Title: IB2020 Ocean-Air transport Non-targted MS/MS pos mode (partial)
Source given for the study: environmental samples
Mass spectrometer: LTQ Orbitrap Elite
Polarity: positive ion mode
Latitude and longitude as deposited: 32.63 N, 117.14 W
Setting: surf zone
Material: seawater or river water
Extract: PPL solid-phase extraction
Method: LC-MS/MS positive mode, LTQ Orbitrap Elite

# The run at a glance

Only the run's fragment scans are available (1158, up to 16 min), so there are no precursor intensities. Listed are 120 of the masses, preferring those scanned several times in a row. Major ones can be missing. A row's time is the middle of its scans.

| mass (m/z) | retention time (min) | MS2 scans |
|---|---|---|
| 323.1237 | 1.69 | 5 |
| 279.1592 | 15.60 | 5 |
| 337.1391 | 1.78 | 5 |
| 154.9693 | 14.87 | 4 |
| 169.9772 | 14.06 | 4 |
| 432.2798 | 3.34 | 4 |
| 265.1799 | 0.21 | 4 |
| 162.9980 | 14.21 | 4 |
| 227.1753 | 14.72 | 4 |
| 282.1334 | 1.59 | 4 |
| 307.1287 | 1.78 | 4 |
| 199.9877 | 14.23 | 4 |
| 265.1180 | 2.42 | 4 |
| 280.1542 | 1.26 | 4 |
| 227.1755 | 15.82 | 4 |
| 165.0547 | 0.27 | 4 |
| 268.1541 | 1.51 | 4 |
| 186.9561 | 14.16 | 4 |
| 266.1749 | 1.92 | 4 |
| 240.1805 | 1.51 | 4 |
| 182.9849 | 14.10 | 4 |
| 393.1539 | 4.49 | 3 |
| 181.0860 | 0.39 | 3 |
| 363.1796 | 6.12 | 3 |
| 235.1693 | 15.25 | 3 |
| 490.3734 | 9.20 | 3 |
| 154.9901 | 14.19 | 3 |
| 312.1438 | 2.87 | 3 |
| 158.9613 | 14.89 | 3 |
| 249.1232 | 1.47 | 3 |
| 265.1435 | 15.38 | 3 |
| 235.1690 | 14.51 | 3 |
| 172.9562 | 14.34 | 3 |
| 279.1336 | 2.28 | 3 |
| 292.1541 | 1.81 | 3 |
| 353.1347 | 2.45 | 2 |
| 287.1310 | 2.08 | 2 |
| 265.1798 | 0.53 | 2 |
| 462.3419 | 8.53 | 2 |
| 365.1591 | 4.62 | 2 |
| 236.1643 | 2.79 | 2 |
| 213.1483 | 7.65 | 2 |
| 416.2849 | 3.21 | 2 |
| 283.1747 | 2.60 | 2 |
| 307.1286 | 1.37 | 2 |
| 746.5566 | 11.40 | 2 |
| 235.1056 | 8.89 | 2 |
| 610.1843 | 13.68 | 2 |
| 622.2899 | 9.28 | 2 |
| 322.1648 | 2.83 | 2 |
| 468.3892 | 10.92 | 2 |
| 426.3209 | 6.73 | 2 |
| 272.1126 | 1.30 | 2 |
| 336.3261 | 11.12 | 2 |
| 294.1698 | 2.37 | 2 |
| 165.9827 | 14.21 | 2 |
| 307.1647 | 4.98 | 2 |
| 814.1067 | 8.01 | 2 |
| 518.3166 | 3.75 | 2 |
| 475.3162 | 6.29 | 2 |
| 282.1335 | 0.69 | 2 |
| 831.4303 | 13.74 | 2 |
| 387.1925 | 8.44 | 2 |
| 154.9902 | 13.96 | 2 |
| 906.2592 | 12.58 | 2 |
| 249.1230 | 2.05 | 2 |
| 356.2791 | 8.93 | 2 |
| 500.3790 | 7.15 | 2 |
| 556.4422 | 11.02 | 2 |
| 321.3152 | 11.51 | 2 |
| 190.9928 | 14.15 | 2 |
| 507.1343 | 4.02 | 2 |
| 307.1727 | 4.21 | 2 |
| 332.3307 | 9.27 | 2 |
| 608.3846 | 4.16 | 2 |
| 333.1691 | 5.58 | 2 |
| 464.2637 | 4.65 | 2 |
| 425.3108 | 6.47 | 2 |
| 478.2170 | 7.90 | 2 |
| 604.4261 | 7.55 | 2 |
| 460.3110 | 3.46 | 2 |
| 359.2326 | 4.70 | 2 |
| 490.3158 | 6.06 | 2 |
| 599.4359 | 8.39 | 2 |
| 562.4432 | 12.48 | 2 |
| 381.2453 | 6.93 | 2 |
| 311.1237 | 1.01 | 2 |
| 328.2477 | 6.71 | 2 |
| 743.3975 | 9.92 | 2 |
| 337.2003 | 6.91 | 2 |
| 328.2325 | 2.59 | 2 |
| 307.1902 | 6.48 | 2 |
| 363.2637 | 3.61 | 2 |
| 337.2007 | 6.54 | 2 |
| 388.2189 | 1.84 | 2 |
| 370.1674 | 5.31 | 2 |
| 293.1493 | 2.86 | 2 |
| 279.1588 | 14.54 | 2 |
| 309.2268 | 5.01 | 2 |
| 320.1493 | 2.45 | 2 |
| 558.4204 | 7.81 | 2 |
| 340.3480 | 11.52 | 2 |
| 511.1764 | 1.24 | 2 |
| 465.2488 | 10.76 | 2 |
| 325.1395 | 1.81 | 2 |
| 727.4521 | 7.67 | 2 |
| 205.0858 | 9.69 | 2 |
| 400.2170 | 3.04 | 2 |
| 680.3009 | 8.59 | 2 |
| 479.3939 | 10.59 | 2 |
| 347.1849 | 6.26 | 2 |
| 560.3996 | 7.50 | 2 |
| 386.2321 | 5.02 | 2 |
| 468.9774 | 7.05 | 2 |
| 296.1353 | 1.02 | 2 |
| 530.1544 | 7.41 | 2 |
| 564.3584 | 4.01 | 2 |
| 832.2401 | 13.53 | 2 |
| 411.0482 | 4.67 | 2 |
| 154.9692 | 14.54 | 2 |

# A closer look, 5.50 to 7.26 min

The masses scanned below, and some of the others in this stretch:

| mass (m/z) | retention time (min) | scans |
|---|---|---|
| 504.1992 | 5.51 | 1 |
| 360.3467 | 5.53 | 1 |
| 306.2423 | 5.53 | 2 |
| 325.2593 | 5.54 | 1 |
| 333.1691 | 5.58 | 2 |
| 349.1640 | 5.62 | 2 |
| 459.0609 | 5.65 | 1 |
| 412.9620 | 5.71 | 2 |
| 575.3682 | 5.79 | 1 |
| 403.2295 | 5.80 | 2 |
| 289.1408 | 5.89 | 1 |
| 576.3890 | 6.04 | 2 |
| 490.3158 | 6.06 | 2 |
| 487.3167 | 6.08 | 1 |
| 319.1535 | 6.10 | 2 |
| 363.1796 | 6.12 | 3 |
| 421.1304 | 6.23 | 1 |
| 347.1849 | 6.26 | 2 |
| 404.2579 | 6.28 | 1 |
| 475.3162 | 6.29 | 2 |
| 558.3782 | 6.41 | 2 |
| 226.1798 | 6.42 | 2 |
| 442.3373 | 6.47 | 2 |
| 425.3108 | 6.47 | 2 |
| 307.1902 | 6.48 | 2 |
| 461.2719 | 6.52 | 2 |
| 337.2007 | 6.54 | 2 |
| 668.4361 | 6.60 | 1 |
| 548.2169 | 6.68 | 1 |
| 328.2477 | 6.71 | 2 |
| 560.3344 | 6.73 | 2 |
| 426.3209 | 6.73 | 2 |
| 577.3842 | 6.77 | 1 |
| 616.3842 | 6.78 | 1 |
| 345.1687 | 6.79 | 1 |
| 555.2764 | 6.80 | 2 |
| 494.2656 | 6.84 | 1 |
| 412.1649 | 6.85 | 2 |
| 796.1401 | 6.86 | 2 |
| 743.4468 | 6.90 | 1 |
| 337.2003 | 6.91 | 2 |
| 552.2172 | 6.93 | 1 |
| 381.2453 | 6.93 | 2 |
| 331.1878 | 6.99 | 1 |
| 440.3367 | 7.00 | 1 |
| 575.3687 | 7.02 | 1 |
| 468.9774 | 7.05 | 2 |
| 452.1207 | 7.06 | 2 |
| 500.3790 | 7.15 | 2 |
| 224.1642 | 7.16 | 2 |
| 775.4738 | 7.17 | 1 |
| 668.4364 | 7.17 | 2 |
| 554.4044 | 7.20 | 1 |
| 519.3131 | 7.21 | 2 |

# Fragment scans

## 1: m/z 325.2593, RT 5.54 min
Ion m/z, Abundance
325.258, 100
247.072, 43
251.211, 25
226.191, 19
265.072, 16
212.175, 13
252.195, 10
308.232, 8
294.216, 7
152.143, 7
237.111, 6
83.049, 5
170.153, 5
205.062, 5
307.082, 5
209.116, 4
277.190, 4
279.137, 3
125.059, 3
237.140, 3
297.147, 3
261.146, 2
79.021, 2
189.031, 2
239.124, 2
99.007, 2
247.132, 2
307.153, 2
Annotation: Neutral losses: NH3 to 308.232, CH5N to 294.216. Low-mass fragments fit 170.153 C10H20NO+, 152.143 C10H18N+, 125.059 C7H9O2+, 83.049 C5H7O+.

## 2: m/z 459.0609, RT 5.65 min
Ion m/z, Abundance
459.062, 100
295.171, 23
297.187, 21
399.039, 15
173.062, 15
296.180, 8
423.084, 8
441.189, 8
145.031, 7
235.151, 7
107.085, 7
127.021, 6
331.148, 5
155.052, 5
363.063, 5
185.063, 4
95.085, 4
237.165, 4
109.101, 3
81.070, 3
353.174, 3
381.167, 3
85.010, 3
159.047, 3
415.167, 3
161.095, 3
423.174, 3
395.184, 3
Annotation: Neutral losses: HCl to 423.084, C2H4O2 to 399.039. Low-mass fragments fit 109.101 C8H13+, 107.085 C8H11+, 95.085 C7H11+, 81.070 C6H9+.

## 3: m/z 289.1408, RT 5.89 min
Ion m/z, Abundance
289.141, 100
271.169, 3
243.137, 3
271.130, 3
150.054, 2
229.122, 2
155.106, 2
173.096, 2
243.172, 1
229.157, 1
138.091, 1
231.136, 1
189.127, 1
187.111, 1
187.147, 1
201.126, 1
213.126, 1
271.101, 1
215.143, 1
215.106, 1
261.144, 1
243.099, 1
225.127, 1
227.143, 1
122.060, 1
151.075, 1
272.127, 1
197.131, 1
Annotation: The ion is C15H22NaO4+. This ion alone may not settle the call.

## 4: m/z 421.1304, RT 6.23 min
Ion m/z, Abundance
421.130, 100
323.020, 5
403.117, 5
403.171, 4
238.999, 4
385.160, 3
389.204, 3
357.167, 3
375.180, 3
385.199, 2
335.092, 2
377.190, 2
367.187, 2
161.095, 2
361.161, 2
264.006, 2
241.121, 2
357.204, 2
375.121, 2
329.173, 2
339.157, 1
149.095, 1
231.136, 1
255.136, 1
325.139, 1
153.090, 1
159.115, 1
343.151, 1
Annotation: Low-mass fragments fit 161.095 C11H13O+.

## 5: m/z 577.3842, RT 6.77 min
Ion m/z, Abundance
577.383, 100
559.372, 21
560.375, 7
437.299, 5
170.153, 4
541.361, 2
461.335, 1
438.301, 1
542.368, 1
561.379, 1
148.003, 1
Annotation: Ion formula probably C32H53N2O7+.
Fragment ions: 170.153 C10H20NO+; 437.299 C24H41N2O5+; 461.335 C27H45N2O4+; 541.361 C32H49N2O5+; 559.372 C32H51N2O6+; 577.383 C32H53N2O7+ (precursor)

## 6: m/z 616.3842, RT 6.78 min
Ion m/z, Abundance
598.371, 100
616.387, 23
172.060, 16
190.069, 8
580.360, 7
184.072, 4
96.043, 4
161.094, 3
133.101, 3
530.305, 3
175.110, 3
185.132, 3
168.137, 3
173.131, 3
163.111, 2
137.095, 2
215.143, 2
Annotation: Ion formula probably C35H54NO8+.
Fragment ions: 172.060 C7H10NO4+; 190.069 C7H12NO5+; 580.360 C35H50NO6+; 598.371 C35H52NO7+; 616.387 C35H54NO8+ (precursor)

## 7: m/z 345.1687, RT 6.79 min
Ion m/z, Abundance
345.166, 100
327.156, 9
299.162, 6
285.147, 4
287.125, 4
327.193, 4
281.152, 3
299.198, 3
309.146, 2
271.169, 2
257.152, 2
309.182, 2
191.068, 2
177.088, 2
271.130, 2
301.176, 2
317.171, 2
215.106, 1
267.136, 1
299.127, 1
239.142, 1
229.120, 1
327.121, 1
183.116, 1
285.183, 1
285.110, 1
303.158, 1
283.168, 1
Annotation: The ion is C20H25O5+.
Fragment ions: 183.116 C14H15+; 215.106 C14H15O2+; 239.142 C17H19O+; 257.152 C17H21O2+; 267.136 C18H19O2+; 281.152 C19H21O2+; 283.168 C19H23O2+; 285.110 C17H17O4+; 285.147 C18H21O3+; 299.127 C18H19O4+; 299.162 C19H23O3+; 303.158 C18H23O4+; 345.166 C20H25O5+ (precursor)

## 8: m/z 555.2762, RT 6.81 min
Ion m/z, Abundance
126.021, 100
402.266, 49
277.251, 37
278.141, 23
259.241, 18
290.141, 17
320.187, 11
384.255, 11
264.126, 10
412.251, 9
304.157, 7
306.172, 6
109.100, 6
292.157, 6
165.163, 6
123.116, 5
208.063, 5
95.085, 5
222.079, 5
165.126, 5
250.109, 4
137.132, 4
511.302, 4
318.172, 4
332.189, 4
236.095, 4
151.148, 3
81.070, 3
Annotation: Ion C24H47N2O8S2+, likely [M+H]+ of C24H46N2O8S2; structure open.
Fragment ions: 95.085 C7H11+; 109.100 C8H13+; 123.116 C9H15+; 126.021 C2H8NO3S+; 137.132 C10H17+; 165.126 C11H17O+; 165.163 C12H21+; 208.063 C7H14NO4S+; 222.079 C8H16NO4S+; 250.109 C10H20NO4S+; 259.241 C19H31+; 264.126 C11H22NO4S+; 277.251 C19H33O+; 278.141 C12H24NO4S+; 290.141 C13H24NO4S+; 292.157 C13H26NO4S+; 304.157 C14H26NO4S+; 306.172 C14H28NO4S+; 320.187 C15H30NO4S+; 384.255 C21H38NO3S+; 402.266 C21H40NO4S+; 412.251 C22H38NO4S+

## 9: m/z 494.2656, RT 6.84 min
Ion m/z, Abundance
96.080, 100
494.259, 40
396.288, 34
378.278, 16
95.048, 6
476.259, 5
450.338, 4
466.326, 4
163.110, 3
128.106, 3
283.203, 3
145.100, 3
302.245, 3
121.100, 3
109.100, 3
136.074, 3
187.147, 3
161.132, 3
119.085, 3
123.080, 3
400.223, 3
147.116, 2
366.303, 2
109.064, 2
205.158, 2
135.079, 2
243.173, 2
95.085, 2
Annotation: Neutral losses: H3PO4 to 396.288. Low-mass fragments fit 96.080 C6H10N+, 95.048 C6H7O+.

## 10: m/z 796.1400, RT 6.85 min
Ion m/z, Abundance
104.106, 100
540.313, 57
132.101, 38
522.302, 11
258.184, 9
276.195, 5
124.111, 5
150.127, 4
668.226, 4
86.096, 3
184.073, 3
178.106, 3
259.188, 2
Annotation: Low-mass fragments fit 132.101 C6H14NO2+, 104.106 C5H14NO+. Commonly read as 104.106 (choline), though other structures fit.

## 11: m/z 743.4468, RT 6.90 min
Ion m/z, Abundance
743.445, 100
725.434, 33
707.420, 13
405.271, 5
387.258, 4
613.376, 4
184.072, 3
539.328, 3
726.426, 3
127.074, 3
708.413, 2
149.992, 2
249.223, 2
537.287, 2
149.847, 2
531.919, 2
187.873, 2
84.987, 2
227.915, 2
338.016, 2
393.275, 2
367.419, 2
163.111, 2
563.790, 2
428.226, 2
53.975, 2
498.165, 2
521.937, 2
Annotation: Ion formula probably C44H64NaO8+. This scan alone may not settle the call.
Fragment ions: 127.074 C7H11O2+; 163.111 C11H15O+; 393.275 C25H38NaO2+; 725.434 C44H62NaO7+; 743.445 C44H64NaO8+ (precursor)

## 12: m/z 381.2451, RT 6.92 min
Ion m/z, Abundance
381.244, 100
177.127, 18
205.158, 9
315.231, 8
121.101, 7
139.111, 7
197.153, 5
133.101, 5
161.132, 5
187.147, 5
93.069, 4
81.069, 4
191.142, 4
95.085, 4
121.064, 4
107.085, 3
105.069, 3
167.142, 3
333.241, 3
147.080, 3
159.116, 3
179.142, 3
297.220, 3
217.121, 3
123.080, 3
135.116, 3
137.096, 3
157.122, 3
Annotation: Neutral losses: CH4S to 333.241. Formula candidates: C22H37O3S+ 0.70. If C22H37O3S+: peaks explained: 333.241 C21H33O3+, 315.231 C21H31O2+, 297.220 C21H29O+, 217.121 C14H17O2+, 205.158 C14H21O+, 197.153 C12H21O2+, 191.142 C13H19O+, 187.147 C14H19+, 179.142 C12H19O+, 177.127 C12H17O+, 167.142 C11H19O+, 161.132 C12H17+, 159.116 C12H15+, 157.122 C9H17O2+, 147.080 C10H11O+, 139.111 C9H15O+, 137.096 C9H13O+, 135.116 C10H15+, 133.101 C10H13+, 123.080 C8H11O+, 121.101 C9H13+, 121.064 C8H9O+, 107.085 C8H11+, 105.069 C8H9+, 95.085 C7H11+, 93.069 C7H9+, 81.069 C6H9+.

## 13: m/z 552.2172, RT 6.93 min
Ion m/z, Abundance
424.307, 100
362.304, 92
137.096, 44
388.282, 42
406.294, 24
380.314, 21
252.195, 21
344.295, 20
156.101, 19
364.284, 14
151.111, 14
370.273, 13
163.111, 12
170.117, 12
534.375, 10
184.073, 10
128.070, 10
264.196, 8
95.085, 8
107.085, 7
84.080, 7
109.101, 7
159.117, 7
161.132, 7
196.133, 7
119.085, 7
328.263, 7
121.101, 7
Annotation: Low-mass fragments fit 170.117 C9H16NO2+, 163.111 C11H15O+, 161.132 C12H17+, 156.101 C8H14NO2+, 151.111 C10H15O+, 137.096 C9H13O+, 128.070 C6H10NO2+, 121.101 C9H13+, 119.085 C9H11+, 109.101 C8H13+, 107.085 C8H11+, 95.085 C7H11+, 84.080 C5H10N+.

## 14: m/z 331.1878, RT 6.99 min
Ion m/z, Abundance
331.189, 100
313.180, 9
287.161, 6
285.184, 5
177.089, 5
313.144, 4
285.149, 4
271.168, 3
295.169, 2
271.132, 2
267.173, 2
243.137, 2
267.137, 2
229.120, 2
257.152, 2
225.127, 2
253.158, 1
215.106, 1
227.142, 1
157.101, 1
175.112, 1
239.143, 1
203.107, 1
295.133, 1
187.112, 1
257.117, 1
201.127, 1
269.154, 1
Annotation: Not annotated.

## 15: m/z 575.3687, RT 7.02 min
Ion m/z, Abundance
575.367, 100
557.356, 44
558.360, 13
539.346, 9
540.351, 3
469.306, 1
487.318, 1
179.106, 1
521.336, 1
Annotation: Ion formula probably C32H51N2O7+.
Fragment ions: 539.346 C32H47N2O5+; 557.356 C32H49N2O6+; 575.367 C32H51N2O7+ (precursor)

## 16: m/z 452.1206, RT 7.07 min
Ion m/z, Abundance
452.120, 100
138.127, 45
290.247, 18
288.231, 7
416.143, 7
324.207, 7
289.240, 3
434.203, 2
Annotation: Neutral losses: HCl to 416.143. Low-mass fragments fit 138.127 C9H16N+.

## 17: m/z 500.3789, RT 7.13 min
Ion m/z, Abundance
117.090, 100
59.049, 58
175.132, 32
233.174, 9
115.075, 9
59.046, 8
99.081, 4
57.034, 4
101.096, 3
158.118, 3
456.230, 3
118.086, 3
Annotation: [M+NH4]+ of C24H50O9, probably PPG (8), CC(O)COC(C)COC(C)COC(C)COC(C)COC(C)COC(C)COC(C)CO. Likely class: Organooxygen compounds.
Possible structures for C24H50O9 [M+NH4]+ (probability): PPG (8), CC(O)COC(C)COC(C)COC(C)COC(C)COC(C)COC(C)COC(C)CO: 0.85; none of these: 0.15
Fragment ions: 57.034 C3H5O+; 59.049 C3H7O+; 99.081 C6H11O+; 115.075 C6H11O2+; 117.090 C6H13O2+; 175.132 C9H19O3+; 233.174 C12H25O4+

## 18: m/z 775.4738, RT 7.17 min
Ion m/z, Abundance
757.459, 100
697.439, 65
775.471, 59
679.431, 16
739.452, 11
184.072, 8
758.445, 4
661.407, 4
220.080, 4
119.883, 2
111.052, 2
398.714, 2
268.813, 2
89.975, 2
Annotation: Ion formula probably C42H67N2O11+. This ion alone may not settle the call.
Fragment ions: 220.080 C8H14NO6+; 661.407 C41H57O7+; 697.439 C40H61N2O8+; 739.452 C42H63N2O9+; 757.459 C42H65N2O10+; 758.445 C42H64NO11+; 775.471 C42H67N2O11+ (precursor)

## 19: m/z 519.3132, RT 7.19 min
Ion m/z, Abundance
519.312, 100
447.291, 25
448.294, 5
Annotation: Ion C24H48NaO10+, likely [M+Na]+ of C24H48O10; structure open. Likely class: Carboxylic acids and derivatives.
Possible structures for C24H48O10 [M+Na]+ (probability): CC(O)COC(C)COC(C)COC(C)COC(C)COC(C)COC(C)COCCC(=O)O: 0.22; CC(O)COC(C)COC(C)COC(C)COC(C)COC(C)COC(C)COC(C)C(=O)O (in silico): 0.04; CCCCCCCOCCOCCOCCOCCOCCOCCOCCOCCC(=O)O: 0.03; CC(CO)OCC(C)OCC(C)OCC(C)OCC(C)OCC(C)OCC(C)OCCC(=O)O (in silico): 0.03; none of these: 0.68
Fragment ions: 447.291 C21H44NaO8+; 519.312 C24H48NaO10+ (precursor)

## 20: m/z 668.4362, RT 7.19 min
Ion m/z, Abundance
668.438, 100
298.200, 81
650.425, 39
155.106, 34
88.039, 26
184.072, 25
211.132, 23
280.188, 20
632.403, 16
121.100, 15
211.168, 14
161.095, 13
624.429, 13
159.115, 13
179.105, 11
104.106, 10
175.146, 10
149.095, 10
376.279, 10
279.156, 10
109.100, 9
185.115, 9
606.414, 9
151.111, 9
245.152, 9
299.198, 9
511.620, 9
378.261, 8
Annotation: Low-mass fragments fit 155.106 C9H15O2+, 121.100 C9H13+, 104.106 C5H14NO+, 88.039 C3H6NO2+.

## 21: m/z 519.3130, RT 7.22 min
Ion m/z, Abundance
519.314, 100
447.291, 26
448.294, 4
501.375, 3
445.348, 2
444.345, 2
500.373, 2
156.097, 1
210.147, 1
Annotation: Tentatively CCCCCCCOCCOCCOCCOCCOCCOCCOCCOCCC(=O)O (C24H48O10, [M+Na]+).
Possible structures for C24H48O10 [M+Na]+ (probability): CCCCCCCOCCOCCOCCOCCOCCOCCOCCOCCC(=O)O: 0.67; CC(O)COC(C)COC(C)COC(C)COC(C)COC(C)COC(C)COCCC(=O)O: 0.05; none of these: 0.28
Fragment ions: 447.291 C21H44NaO8+; 519.314 C24H48NaO10+ (precursor)

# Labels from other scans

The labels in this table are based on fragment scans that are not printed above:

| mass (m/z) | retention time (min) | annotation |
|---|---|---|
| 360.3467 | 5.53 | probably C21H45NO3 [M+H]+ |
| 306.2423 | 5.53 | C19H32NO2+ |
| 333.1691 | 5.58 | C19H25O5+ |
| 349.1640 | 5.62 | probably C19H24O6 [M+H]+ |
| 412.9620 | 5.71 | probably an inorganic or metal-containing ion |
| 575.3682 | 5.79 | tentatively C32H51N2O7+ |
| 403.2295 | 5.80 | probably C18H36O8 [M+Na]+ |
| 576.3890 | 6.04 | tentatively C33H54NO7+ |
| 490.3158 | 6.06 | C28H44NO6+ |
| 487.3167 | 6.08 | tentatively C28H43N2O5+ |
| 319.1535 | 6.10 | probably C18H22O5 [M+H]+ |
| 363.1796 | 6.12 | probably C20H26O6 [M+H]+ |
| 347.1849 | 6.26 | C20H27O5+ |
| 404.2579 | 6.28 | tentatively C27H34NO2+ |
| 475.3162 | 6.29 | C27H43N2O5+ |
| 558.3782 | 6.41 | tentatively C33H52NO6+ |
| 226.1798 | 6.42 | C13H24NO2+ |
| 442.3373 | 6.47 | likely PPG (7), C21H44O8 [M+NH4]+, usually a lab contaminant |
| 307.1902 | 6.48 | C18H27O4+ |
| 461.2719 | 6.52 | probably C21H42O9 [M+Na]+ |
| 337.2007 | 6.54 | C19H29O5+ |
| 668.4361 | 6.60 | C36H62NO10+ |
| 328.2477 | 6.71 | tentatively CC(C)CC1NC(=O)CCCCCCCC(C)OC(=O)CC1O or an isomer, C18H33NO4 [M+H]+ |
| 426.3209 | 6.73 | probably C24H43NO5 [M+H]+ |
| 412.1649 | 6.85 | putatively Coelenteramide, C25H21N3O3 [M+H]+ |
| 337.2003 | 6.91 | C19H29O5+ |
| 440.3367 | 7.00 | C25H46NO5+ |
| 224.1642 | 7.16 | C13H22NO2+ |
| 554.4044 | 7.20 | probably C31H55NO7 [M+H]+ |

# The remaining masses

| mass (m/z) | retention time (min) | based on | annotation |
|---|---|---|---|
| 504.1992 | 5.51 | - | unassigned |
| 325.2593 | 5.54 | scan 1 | unassigned |
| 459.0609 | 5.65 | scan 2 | unassigned |
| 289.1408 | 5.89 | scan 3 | probably C15H22NaO4+ |
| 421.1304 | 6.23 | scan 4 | unassigned |
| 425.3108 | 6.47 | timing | probably [M+H]+ of the molecule that gives 442.3373 (likely PPG (7)), usually a lab contaminant |
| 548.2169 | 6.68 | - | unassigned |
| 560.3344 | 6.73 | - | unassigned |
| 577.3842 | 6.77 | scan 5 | tentatively C32H53N2O7+ |
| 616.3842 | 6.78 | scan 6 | tentatively C35H54NO8+ |
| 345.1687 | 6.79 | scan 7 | C20H25O5+ |
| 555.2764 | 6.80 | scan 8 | probably C24H46N2O8S2 [M+H]+ |
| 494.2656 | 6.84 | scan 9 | unassigned |
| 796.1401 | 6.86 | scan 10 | unassigned |
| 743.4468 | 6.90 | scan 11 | tentatively C44H64NaO8+ |
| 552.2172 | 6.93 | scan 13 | unassigned |
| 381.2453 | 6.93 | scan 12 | unassigned |
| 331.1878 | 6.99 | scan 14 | unassigned |
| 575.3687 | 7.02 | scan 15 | tentatively C32H51N2O7+ |
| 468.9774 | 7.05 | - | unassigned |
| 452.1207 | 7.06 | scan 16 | unassigned |
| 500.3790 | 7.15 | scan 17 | likely PPG (8), C24H50O9 [M+NH4]+, usually a lab contaminant |
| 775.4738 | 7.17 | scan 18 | tentatively C42H67N2O11+ |
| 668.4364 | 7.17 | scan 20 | unassigned |
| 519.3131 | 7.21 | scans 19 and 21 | tentatively CCCCCCCOCCOCCOCCOCCOCCOCCOCCOCCC(=O)O, C24H48O10 [M+Na]+, usually a lab contaminant |

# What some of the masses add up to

- At 6.47 min, 2 masses probably come from one molecule, likely PPG (7) (C21H44O8), usually a lab contaminant: 442.3373 [M+NH4]+ and 425.3108 [M+H]+.